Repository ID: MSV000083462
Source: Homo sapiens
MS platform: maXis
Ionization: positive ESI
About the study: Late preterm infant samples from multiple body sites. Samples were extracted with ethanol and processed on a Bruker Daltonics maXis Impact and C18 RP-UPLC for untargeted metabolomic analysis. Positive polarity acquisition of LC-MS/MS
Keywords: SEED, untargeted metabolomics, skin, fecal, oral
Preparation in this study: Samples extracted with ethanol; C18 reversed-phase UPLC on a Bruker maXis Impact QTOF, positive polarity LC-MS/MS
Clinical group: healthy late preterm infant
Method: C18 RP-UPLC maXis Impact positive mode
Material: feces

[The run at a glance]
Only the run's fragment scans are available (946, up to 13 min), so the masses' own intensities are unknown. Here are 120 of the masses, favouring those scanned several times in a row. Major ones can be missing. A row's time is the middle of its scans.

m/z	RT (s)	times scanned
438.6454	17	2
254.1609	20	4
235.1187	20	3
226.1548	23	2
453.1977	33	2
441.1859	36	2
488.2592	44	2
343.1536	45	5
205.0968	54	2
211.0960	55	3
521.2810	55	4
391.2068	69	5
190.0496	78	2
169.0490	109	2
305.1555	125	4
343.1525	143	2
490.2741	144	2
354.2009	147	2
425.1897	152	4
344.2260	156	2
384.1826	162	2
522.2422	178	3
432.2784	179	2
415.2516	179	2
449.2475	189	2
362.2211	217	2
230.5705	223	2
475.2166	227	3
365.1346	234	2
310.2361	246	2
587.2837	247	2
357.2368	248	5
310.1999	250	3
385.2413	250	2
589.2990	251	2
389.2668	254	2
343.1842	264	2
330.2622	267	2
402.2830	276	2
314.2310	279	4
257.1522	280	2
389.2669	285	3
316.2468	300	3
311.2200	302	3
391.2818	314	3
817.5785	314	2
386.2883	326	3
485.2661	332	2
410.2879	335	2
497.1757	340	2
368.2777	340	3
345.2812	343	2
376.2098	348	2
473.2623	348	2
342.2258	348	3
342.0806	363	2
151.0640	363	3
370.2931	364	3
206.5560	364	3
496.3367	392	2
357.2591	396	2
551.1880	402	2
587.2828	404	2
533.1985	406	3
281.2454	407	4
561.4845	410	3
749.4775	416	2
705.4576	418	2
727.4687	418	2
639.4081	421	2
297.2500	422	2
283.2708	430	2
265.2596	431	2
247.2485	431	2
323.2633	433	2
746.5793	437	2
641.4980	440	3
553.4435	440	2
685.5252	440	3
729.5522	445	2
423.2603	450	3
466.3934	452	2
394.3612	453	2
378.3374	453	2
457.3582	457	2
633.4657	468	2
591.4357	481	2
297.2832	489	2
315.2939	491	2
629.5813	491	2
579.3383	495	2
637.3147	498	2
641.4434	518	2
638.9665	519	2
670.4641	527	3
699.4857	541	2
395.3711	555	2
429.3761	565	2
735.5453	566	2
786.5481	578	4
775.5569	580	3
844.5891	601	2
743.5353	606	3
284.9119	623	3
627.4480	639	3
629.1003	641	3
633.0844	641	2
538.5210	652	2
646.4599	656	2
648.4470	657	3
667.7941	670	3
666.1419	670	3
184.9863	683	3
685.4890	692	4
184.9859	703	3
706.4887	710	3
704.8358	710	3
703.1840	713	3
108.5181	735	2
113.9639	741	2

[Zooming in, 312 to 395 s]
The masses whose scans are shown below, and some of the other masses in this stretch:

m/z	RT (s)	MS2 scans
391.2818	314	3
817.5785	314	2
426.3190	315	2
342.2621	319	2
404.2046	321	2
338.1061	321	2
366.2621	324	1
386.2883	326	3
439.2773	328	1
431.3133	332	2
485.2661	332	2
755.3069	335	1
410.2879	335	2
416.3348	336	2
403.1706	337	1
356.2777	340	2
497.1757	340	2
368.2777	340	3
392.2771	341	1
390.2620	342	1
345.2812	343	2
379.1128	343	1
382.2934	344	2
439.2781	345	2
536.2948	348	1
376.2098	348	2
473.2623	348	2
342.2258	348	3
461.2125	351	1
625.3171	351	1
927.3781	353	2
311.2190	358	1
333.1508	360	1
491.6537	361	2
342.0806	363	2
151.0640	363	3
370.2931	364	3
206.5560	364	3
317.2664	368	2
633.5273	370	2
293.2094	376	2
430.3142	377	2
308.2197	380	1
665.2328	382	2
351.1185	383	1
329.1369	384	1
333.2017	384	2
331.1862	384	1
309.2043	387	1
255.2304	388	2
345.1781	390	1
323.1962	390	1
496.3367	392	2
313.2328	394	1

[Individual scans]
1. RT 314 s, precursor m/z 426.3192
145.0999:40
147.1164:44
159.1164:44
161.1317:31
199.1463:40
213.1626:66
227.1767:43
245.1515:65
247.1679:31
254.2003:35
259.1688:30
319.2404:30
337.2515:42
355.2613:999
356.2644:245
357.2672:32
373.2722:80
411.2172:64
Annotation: C24H40O5, [M+NH4]+: cholic acid or an isomer (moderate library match). CC(CCC(=O)O)C1CCC2C3C(O)CC4CC(O)CCC4(C)C3CC(O)C12C.
Peak assignments:
145.0999 C11H13+
147.1164 C11H15+
159.1164 C12H15+
161.1317 C12H17+
199.1463 C15H19+
213.1626 C16H21+
337.2515 C24H33O+
355.2613 C24H35O2+
373.2722 C24H37O3+ loss of 2 H2O + NH3

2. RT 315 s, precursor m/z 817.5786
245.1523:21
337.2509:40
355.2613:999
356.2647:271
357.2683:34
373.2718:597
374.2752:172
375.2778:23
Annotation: Comes out with scan 1, and the two masses fit one molecule, C24H40O5, as [M+NH4]+ there and [2M+H]+ here. The ion is then C48H81O10+.
Peak assignments:
337.2509 C24H33O+
355.2613 C24H35O2+
373.2718 C24H37O3+

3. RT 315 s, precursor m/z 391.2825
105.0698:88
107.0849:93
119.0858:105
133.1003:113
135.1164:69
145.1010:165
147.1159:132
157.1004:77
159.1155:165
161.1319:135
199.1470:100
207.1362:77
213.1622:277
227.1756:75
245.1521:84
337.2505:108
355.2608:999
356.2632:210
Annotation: Comes out with scan 1, and the two masses fit one molecule, C24H40O5, as [M+NH4]+ there and [M+H-H2O]+ here. Putatively cholic acid (C24H40O5, [M+H-H2O]+): CC(CCC(=O)O)C1CCC2C3C(O)CC4CC(O)CCC4(C)C3CC(O)C12C Alternative with the same formula: CC(CCC(=O)O)C1CCC2(O)C3C(O)CC4CC(O)CCC4(C)C3CCC12C.
Peak assignments:
105.0698 C8H9+
107.0849 C8H11+
119.0858 C9H11+
133.1003 C10H13+
135.1164 C10H15+
145.1010 C11H13+
147.1159 C11H15+
157.1004 C12H13+
159.1155 C12H15+
161.1319 C12H17+
199.1470 C15H19+
207.1362 C13H19O2+
213.1622 C16H21+
245.1521 C16H21O2+
337.2505 C24H33O+ loss of 3 H2O
355.2608 C24H35O2+ loss of 2 H2O

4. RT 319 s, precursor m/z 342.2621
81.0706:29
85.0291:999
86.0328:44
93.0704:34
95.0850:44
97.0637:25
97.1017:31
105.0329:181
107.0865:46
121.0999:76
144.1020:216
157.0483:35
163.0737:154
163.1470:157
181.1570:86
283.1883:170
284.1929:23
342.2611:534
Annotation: [M+H]+ of CAR 12:1, C19H35NO4 (rule-based lipid annotation).
Peak assignments:
85.0291 C4H5O2+
95.0850 C7H11+
105.0329 C7H5O+
121.0999 C9H13+
144.1020 C7H14NO2+
163.1470 C12H19+
181.1570 C12H21O+
283.1883 C16H27O4+ loss of C3H9N
342.2611 C19H36NO4+ (precursor)

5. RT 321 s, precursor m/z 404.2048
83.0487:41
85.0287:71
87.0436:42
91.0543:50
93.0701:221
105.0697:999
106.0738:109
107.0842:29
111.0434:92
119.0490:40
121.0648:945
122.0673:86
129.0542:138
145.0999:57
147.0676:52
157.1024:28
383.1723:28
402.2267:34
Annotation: Likely formula C22H26O6 ([M+NH4]+, ion C22H30NO6+). (p = 0.95).
Peak assignments:
83.0487 C5H7O+
85.0287 C4H5O2+
87.0436 C4H7O2+
91.0543 C7H7+
93.0701 C7H9+
105.0697 C8H9+
111.0434 C6H7O2+
121.0648 C8H9O+
129.0542 C6H9O3+
145.0999 C11H13+
Candidates for C22H26O6 [M+NH4]+, with the chance of each:
0.47 Cc1ccc(C2OC3COC(c4ccc(C)cc4)OC3C(C(O)CO)O2)cc1
0.09 Cc1ccc(C2OCC(C(O)C(O)C3COC(c4ccc(C)cc4)O3)O2)cc1
0.04 Cc1ccccc1C1OC2COC(c3ccccc3C)OC2C(C(O)CO)O1
0.03 Cc1ccc(C2OCC(C3OC(c4ccc(C)cc4)OC3C(O)CO)O2)cc1
0.37 other

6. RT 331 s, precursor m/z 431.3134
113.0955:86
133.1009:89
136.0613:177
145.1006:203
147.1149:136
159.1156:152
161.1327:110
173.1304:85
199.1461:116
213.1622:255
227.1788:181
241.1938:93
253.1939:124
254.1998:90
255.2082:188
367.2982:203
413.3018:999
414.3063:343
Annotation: Level 2: C27H46O6 | [M+H-2H2O]+ | CC(CCCC(CO)C(=O)O)C1CCC2C3C(O)CC4CC(O)CCC4(C)C3CC(O)C12C.
Peak assignments:
133.1009 C10H13+
145.1006 C11H13+
159.1156 C12H15+
161.1327 C12H17+
213.1622 C16H21+
227.1788 C17H23+
241.1938 C18H25+
253.1939 C19H25+
255.2082 C19H27+
413.3018 C27H41O3+ loss of H2O

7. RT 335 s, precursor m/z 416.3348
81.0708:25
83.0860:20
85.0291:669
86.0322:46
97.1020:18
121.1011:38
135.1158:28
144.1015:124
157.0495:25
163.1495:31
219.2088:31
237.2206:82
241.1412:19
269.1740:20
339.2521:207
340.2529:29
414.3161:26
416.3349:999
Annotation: acylcarnitine; CAR 16:0;O; C23H45NO5; [M+H]+.
Peak assignments:
85.0291 C4H5O2+
121.1011 C9H13+
135.1158 C10H15+
144.1015 C7H14NO2+
219.2088 C16H27+
237.2206 C16H29O+
339.2521 C20H35O4+
416.3349 C23H46NO5+ (precursor)

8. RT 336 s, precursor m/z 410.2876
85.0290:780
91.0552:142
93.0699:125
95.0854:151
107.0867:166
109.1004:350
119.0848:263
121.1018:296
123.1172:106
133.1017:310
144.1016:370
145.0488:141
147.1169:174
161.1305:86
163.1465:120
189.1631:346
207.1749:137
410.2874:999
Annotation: [M+H]+ of CAR 16:3;O, C23H39NO5 (rule-based lipid annotation). The places of the oxygens and of any double bond are not determined.
Peak assignments:
85.0290 C4H5O2+
93.0699 C7H9+
95.0854 C7H11+
109.1004 C8H13+
119.0848 C9H11+
123.1172 C9H15+
133.1017 C10H13+
144.1016 C7H14NO2+
145.0488 C6H9O4+
147.1169 C11H15+
163.1465 C12H19+
189.1631 C14H21+
207.1749 C14H23O+
410.2874 C23H40NO5+ (precursor)

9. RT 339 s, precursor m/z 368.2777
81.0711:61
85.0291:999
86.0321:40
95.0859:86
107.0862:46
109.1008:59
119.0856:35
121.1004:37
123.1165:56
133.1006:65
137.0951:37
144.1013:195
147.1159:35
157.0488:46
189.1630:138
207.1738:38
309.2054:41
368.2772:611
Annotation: Fragments are those of a acylcarnitine. Mass fits CAR 14:2, C21H37NO4, as [M+H]+.
Peak assignments:
85.0291 C4H5O2+
95.0859 C7H11+
107.0862 C8H11+
109.1008 C8H13+
123.1165 C9H15+
133.1006 C10H13+
144.1013 C7H14NO2+
157.0488 C7H9O4+
189.1630 C14H21+
309.2054 C18H29O4+ loss of C3H9N
368.2772 C21H38NO4+ (precursor)

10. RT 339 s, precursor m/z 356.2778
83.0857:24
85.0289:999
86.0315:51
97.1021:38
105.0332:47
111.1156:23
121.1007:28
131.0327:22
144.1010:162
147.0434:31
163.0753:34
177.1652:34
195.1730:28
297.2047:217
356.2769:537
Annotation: CAR 13:1, C20H37NO4, [M+H]+; acylcarnitine by its class-specific fragments.
Peak assignments:
85.0289 C4H5O2+
105.0332 C7H5O+
144.1010 C7H14NO2+
297.2047 C17H29O4+ loss of C3H9N
356.2769 C20H38NO4+ (precursor)

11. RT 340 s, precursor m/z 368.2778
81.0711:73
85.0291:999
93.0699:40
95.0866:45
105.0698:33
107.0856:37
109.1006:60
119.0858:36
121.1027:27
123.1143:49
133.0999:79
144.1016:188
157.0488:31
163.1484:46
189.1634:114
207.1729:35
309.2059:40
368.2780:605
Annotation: Level 3: CAR 14:2 | C21H37NO4 | [M+H]+.
Peak assignments:
85.0291 C4H5O2+
93.0699 C7H9+
109.1006 C8H13+
133.0999 C10H13+
144.1016 C7H14NO2+
163.1484 C12H19+
189.1634 C14H21+
368.2780 C21H38NO4+ (precursor)

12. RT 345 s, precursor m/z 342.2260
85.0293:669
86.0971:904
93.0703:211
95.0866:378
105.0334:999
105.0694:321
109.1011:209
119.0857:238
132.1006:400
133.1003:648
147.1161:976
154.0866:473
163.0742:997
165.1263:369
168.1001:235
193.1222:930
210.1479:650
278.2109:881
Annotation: acylcarnitine; CAR 11:2;O; C18H31NO5; [M+H]+.
Peak assignments:
86.0971 C5H12N+
93.0703 C7H9+
105.0334 C7H5O+
105.0694 C8H9+
109.1011 C8H13+
119.0857 C9H11+
132.1006 C6H14NO2+
133.1003 C10H13+
147.1161 C11H15+
154.0866 C8H12NO2+
163.0742 C10H11O2+
165.1263 C11H17O+
193.1222 C12H17O2+
210.1479 C12H20NO2+
278.2109 C17H28NO2+ loss of CH2O2 + H2O

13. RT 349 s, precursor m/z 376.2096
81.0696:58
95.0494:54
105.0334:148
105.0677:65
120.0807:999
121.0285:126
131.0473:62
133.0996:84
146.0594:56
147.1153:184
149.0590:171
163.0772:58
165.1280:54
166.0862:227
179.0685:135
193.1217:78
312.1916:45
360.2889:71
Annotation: Likely formula C21H29NO5 ([M+H]+, ion C21H30NO5+). (p = 0.93). Likely class: Carboxylic acids and derivatives.
Peak assignments:
81.0696 C6H9+
95.0494 C6H7O+
105.0334 C7H5O+
120.0807 C8H10N+
121.0285 C7H5O2+
146.0594 C9H8NO+
147.1153 C11H15+
149.0590 C9H9O2+
166.0862 C9H12NO2+
179.0685 C10H11O3+
193.1217 C12H17O2+

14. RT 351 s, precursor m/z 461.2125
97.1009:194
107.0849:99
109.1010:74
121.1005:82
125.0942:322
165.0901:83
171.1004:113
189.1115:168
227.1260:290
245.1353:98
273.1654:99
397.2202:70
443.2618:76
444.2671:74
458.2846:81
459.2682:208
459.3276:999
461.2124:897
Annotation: Fragments with one fitting formula: 121.1005 C9H13+, 109.1010 C8H13+, 107.0849 C8H11+, 97.1009 C7H13+.

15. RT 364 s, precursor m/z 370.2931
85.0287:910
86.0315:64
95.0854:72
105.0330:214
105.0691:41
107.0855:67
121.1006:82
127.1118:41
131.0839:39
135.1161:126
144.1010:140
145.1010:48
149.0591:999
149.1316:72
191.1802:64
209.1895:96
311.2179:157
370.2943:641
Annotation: Level 3: CAR 14:1 | C21H39NO4 | [M+H]+.
Peak assignments:
85.0287 C4H5O2+
95.0854 C7H11+
105.0330 C7H5O+
105.0691 C8H9+
107.0855 C8H11+
121.1006 C9H13+
127.1118 C8H15O+
135.1161 C10H15+
144.1010 C7H14NO2+
145.1010 C11H13+
149.0591 C9H9O2+
149.1316 C11H17+
209.1895 C14H25O+
370.2943 C21H40NO4+ (precursor)

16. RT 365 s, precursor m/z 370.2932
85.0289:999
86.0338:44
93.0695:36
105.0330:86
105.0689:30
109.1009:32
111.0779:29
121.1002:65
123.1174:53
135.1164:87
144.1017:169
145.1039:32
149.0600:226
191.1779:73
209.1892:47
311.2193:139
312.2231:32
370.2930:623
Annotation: Fragments are those of a acylcarnitine. Mass fits CAR 14:1, C21H39NO4, as [M+H]+.
Peak assignments:
85.0289 C4H5O2+
105.0330 C7H5O+
121.1002 C9H13+
123.1174 C9H15+
135.1164 C10H15+
144.1017 C7H14NO2+
149.0600 C9H9O2+
191.1779 C14H23+
209.1892 C14H25O+
311.2193 C18H31O4+ loss of C3H9N
370.2930 C21H40NO4+ (precursor)

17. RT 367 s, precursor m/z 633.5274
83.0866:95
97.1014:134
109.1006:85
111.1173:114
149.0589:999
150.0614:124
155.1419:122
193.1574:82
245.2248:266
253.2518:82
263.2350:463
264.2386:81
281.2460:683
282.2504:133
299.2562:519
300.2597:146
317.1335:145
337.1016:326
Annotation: Ion formula C36H73O8+; adduct and structure open. (p = 0.99). Likely class: Fatty Acyls.
Peak assignments:
97.1014 C7H13+
109.1006 C8H13+
111.1173 C8H15+
149.0589 C9H9O2+
155.1419 C10H19O+
193.1574 C13H21O+
245.2248 C18H29+
253.2518 C17H33O+
263.2350 C18H31O+
281.2460 C18H33O2+
299.2562 C18H35O3+

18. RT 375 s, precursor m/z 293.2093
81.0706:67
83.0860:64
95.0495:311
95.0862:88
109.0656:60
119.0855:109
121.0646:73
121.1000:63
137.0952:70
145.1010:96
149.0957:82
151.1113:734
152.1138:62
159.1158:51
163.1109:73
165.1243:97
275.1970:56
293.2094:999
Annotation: Ion formula C18H29O3+; adduct and structure open. (p = 1.00).
Peak assignments:
81.0706 C6H9+
83.0860 C6H11+
95.0495 C6H7O+
95.0862 C7H11+
119.0855 C9H11+
121.0646 C8H9O+
121.1000 C9H13+
137.0952 C9H13O+
145.1010 C11H13+
149.0957 C10H13O+
151.1113 C10H15O+
159.1158 C12H15+
163.1109 C11H15O+
293.2094 C18H29O3+ (precursor)

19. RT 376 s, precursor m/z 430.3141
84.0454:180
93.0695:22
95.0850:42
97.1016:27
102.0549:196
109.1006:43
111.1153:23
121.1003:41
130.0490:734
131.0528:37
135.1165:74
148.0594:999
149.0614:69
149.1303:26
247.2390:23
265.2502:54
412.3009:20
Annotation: [M+H]+ of C23H43NO6; a weak lead is 2-(12-hydroxyoctadecanoylamino)pentanedioic acid, CCCCCCC(O)CCCCCCCCCCC(=O)NC(CCC(=O)O)C(=O)O or something close to it. (p = 0.53).
Peak assignments:
95.0850 C7H11+
102.0549 C4H8NO2+
109.1006 C8H13+
121.1003 C9H13+
130.0490 C5H8NO3+
135.1165 C10H15+
148.0594 C5H10NO4+
265.2502 C18H33O+
Candidates for C23H43NO6 [M+H]+, with the chance of each:
0.33 2-(12-hydroxyoctadecanoylamino)pentanedioic acid, CCCCCCC(O)CCCCCCCCCCC(=O)NC(CCC(=O)O)C(=O)O
0.06 3-hydroxyoctadecanoyl glutamic acid, CCCCCCCCCCCCCCCC(O)CC(=O)NC(CCC(=O)O)C(=O)O (in silico)
0.61 other

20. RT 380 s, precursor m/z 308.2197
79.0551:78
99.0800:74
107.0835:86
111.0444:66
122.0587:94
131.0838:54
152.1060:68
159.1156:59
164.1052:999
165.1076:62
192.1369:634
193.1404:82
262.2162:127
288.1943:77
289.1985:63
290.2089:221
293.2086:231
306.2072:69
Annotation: Likely formula C18H29NO3 ([M+H]+, ion C18H30NO3+).

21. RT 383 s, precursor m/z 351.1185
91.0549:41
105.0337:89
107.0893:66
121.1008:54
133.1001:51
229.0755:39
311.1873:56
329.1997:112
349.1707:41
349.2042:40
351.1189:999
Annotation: Best ion formula, uncertain: C21H19O5+. A better scan would help confirm this.

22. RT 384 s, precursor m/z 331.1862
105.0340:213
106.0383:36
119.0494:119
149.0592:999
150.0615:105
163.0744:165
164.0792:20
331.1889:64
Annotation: Tentatively 2-(2-heptoxyethoxy)ethyl benzoate, CCCCCCCOCCOCCOC(=O)c1ccccc1 (C18H28O4, [M+Na]+). (p = 0.58).
Peak assignments:
105.0340 C7H5O+
119.0494 C8H7O+
149.0592 C9H9O2+
163.0744 C10H11O2+
331.1889 C18H28NaO4+ (precursor)
Candidates for C18H28O4 [M+Na]+, with the chance of each:
0.58 2-(2-heptoxyethoxy)ethyl benzoate, CCCCCCCOCCOCCOC(=O)c1ccccc1
0.42 other

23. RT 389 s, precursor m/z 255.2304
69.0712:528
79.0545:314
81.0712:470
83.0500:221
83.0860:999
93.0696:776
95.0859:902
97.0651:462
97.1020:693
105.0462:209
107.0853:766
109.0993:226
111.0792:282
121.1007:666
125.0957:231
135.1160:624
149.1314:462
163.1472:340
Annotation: Ion formula C16H31O2+; adduct and structure open. (p = 1.00).
Peak assignments:
79.0545 C6H7+
83.0860 C6H11+
93.0696 C7H9+
95.0859 C7H11+
97.0651 C6H9O+
107.0853 C8H11+
111.0792 C7H11O+
121.1007 C9H13+
125.0957 C8H13O+
135.1160 C10H15+

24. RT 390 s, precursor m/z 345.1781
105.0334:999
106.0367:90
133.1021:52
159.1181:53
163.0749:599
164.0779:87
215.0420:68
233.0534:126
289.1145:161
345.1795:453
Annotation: Tentatively butyl 3-dibutoxyphosphorylpropanoate, CCCCOC(=O)CCP(=O)(OCCCC)OCCCC (C15H31O5P, [M+Na]+). This ion alone may not settle the call. (p = 0.68).
Peak assignments:
105.0334 C7H5O+
163.0749 C10H11O2+
233.0534 C7H15NaO5P+
345.1795 C15H31NaO5P+ (precursor)

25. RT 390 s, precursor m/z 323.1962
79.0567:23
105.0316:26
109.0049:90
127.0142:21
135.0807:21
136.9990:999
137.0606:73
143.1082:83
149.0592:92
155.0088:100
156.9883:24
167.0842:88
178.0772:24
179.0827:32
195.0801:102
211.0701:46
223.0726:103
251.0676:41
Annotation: Elutes with scan 24, and the two masses fit one molecule, C15H31O5P, as [M+Na]+ there and [M+H]+ here. Tentatively butyl 3-dibutoxyphosphorylpropanoate, CCCCOC(=O)CCP(=O)(OCCCC)OCCCC (C15H31O5P, [M+H]+). (p = 0.66).
Peak assignments:
109.0049 C2H6O3P+
136.9990 C3H6O4P+
149.0592 C9H9O2+
223.0726 C8H16O5P+
Candidates for C15H31O5P [M+H]+, with the chance of each:
0.66 butyl 3-dibutoxyphosphorylpropanoate, CCCCOC(=O)CCP(=O)(OCCCC)OCCCC
0.34 other

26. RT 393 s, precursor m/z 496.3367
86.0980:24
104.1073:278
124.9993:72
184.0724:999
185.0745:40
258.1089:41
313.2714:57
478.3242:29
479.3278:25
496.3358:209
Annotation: Fragments are those of a lysophosphatidylcholine. Mass fits LPC 16:0, C24H50NO7P, as [M+H]+.
Peak assignments:
104.1073 C5H14NO+
124.9993 C2H6O4P+
184.0724 C5H15NO4P+
258.1089 C8H21NO6P+
313.2714 C19H37O3+
496.3358 C24H51NO7P+ (precursor)

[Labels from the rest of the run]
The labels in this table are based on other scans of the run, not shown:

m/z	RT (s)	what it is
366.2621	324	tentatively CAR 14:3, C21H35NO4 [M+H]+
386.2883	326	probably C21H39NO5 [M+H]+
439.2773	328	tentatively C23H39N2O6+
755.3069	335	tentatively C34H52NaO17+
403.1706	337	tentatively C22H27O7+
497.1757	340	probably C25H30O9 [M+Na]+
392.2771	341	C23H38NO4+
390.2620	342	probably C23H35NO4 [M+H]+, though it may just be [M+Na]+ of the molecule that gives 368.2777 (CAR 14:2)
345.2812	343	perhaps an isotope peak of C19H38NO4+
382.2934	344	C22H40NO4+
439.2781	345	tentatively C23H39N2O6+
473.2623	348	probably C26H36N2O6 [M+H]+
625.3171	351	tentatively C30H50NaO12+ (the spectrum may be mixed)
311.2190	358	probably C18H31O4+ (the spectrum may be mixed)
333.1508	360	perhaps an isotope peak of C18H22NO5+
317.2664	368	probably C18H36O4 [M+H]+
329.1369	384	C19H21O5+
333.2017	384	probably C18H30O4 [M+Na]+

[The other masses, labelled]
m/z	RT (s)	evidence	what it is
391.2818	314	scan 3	putatively cholic acid or an isomer, C24H40O5 [M+H-H2O]+
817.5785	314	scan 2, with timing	probably [2M+H]+ of the molecule that gives 391.2818 (putatively cholic acid or an isomer)
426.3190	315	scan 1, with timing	probably [M+NH4]+ of the molecule that gives 391.2818 (putatively cholic acid or an isomer)
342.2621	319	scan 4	CAR 12:1, C19H35NO4 [M+H]+
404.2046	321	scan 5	probably C22H26O6 [M+NH4]+
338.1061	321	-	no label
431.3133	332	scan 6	putatively CC(CCCC(CO)C(=O)O)C1CCC2C3C(O)CC4CC(O)CCC4(C)C3CC(O)C12C, C27H46O6 [M+H-2H2O]+
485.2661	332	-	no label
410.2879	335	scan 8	CAR 16:3;O, C23H39NO5 [M+H]+
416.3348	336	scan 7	CAR 16:0;O, C23H45NO5 [M+H]+
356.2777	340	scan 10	CAR 13:1, C20H37NO4 [M+H]+
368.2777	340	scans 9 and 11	CAR 14:2, C21H37NO4 [M+H]+
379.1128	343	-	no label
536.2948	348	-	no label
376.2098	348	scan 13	probably C21H29NO5 [M+H]+
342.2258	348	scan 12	CAR 11:2;O, C18H31NO5 [M+H]+
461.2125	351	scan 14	no label
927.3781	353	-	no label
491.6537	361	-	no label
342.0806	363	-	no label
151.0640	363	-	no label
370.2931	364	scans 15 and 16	CAR 14:1, C21H39NO4 [M+H]+
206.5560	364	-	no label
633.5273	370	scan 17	C36H73O8+
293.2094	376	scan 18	C18H29O3+
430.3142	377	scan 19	tentatively 2-(12-hydroxyoctadecanoylamino)pentanedioic acid or an isomer, C23H43NO6 [M+H]+
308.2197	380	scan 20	probably C18H29NO3 [M+H]+
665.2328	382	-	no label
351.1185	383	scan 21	tentatively C21H19O5+
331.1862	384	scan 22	tentatively 2-(2-heptoxyethoxy)ethyl benzoate, C18H28O4 [M+Na]+, usually a lab contaminant
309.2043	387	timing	probably [M+H]+ of the molecule that gives 331.1862 (tentatively 2-(2-heptoxyethoxy)ethyl benzoate), usually a lab contaminant
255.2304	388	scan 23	C16H31O2+
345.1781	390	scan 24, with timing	probably [M+Na]+ of the molecule that gives 323.1962 (tentatively butyl 3-dibutoxyphosphorylpropanoate), usually a lab contaminant
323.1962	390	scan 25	tentatively butyl 3-dibutoxyphosphorylpropanoate, C15H31O5P [M+H]+, usually a lab contaminant
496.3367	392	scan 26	LPC 16:0, C24H50NO7P [M+H]+
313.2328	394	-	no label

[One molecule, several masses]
- At 314 s, 3 masses probably come from one molecule, putatively cholic acid or an isomer (C24H40O5): 391.2818 [M+H-H2O]+, 426.3190 [M+NH4]+ and 817.5785 [2M+H]+.
- At 384 s, 2 masses probably come from one molecule, tentatively 2-(2-heptoxyethoxy)ethyl benzoate (C18H28O4), usually a lab contaminant: 331.1862 [M+Na]+ and 309.2043 [M+H]+.
- At 390 s, 2 masses probably come from one molecule, tentatively butyl 3-dibutoxyphosphorylpropanoate (C15H31O5P), usually a lab contaminant: 323.1962 [M+H]+ and 345.1781 [M+Na]+.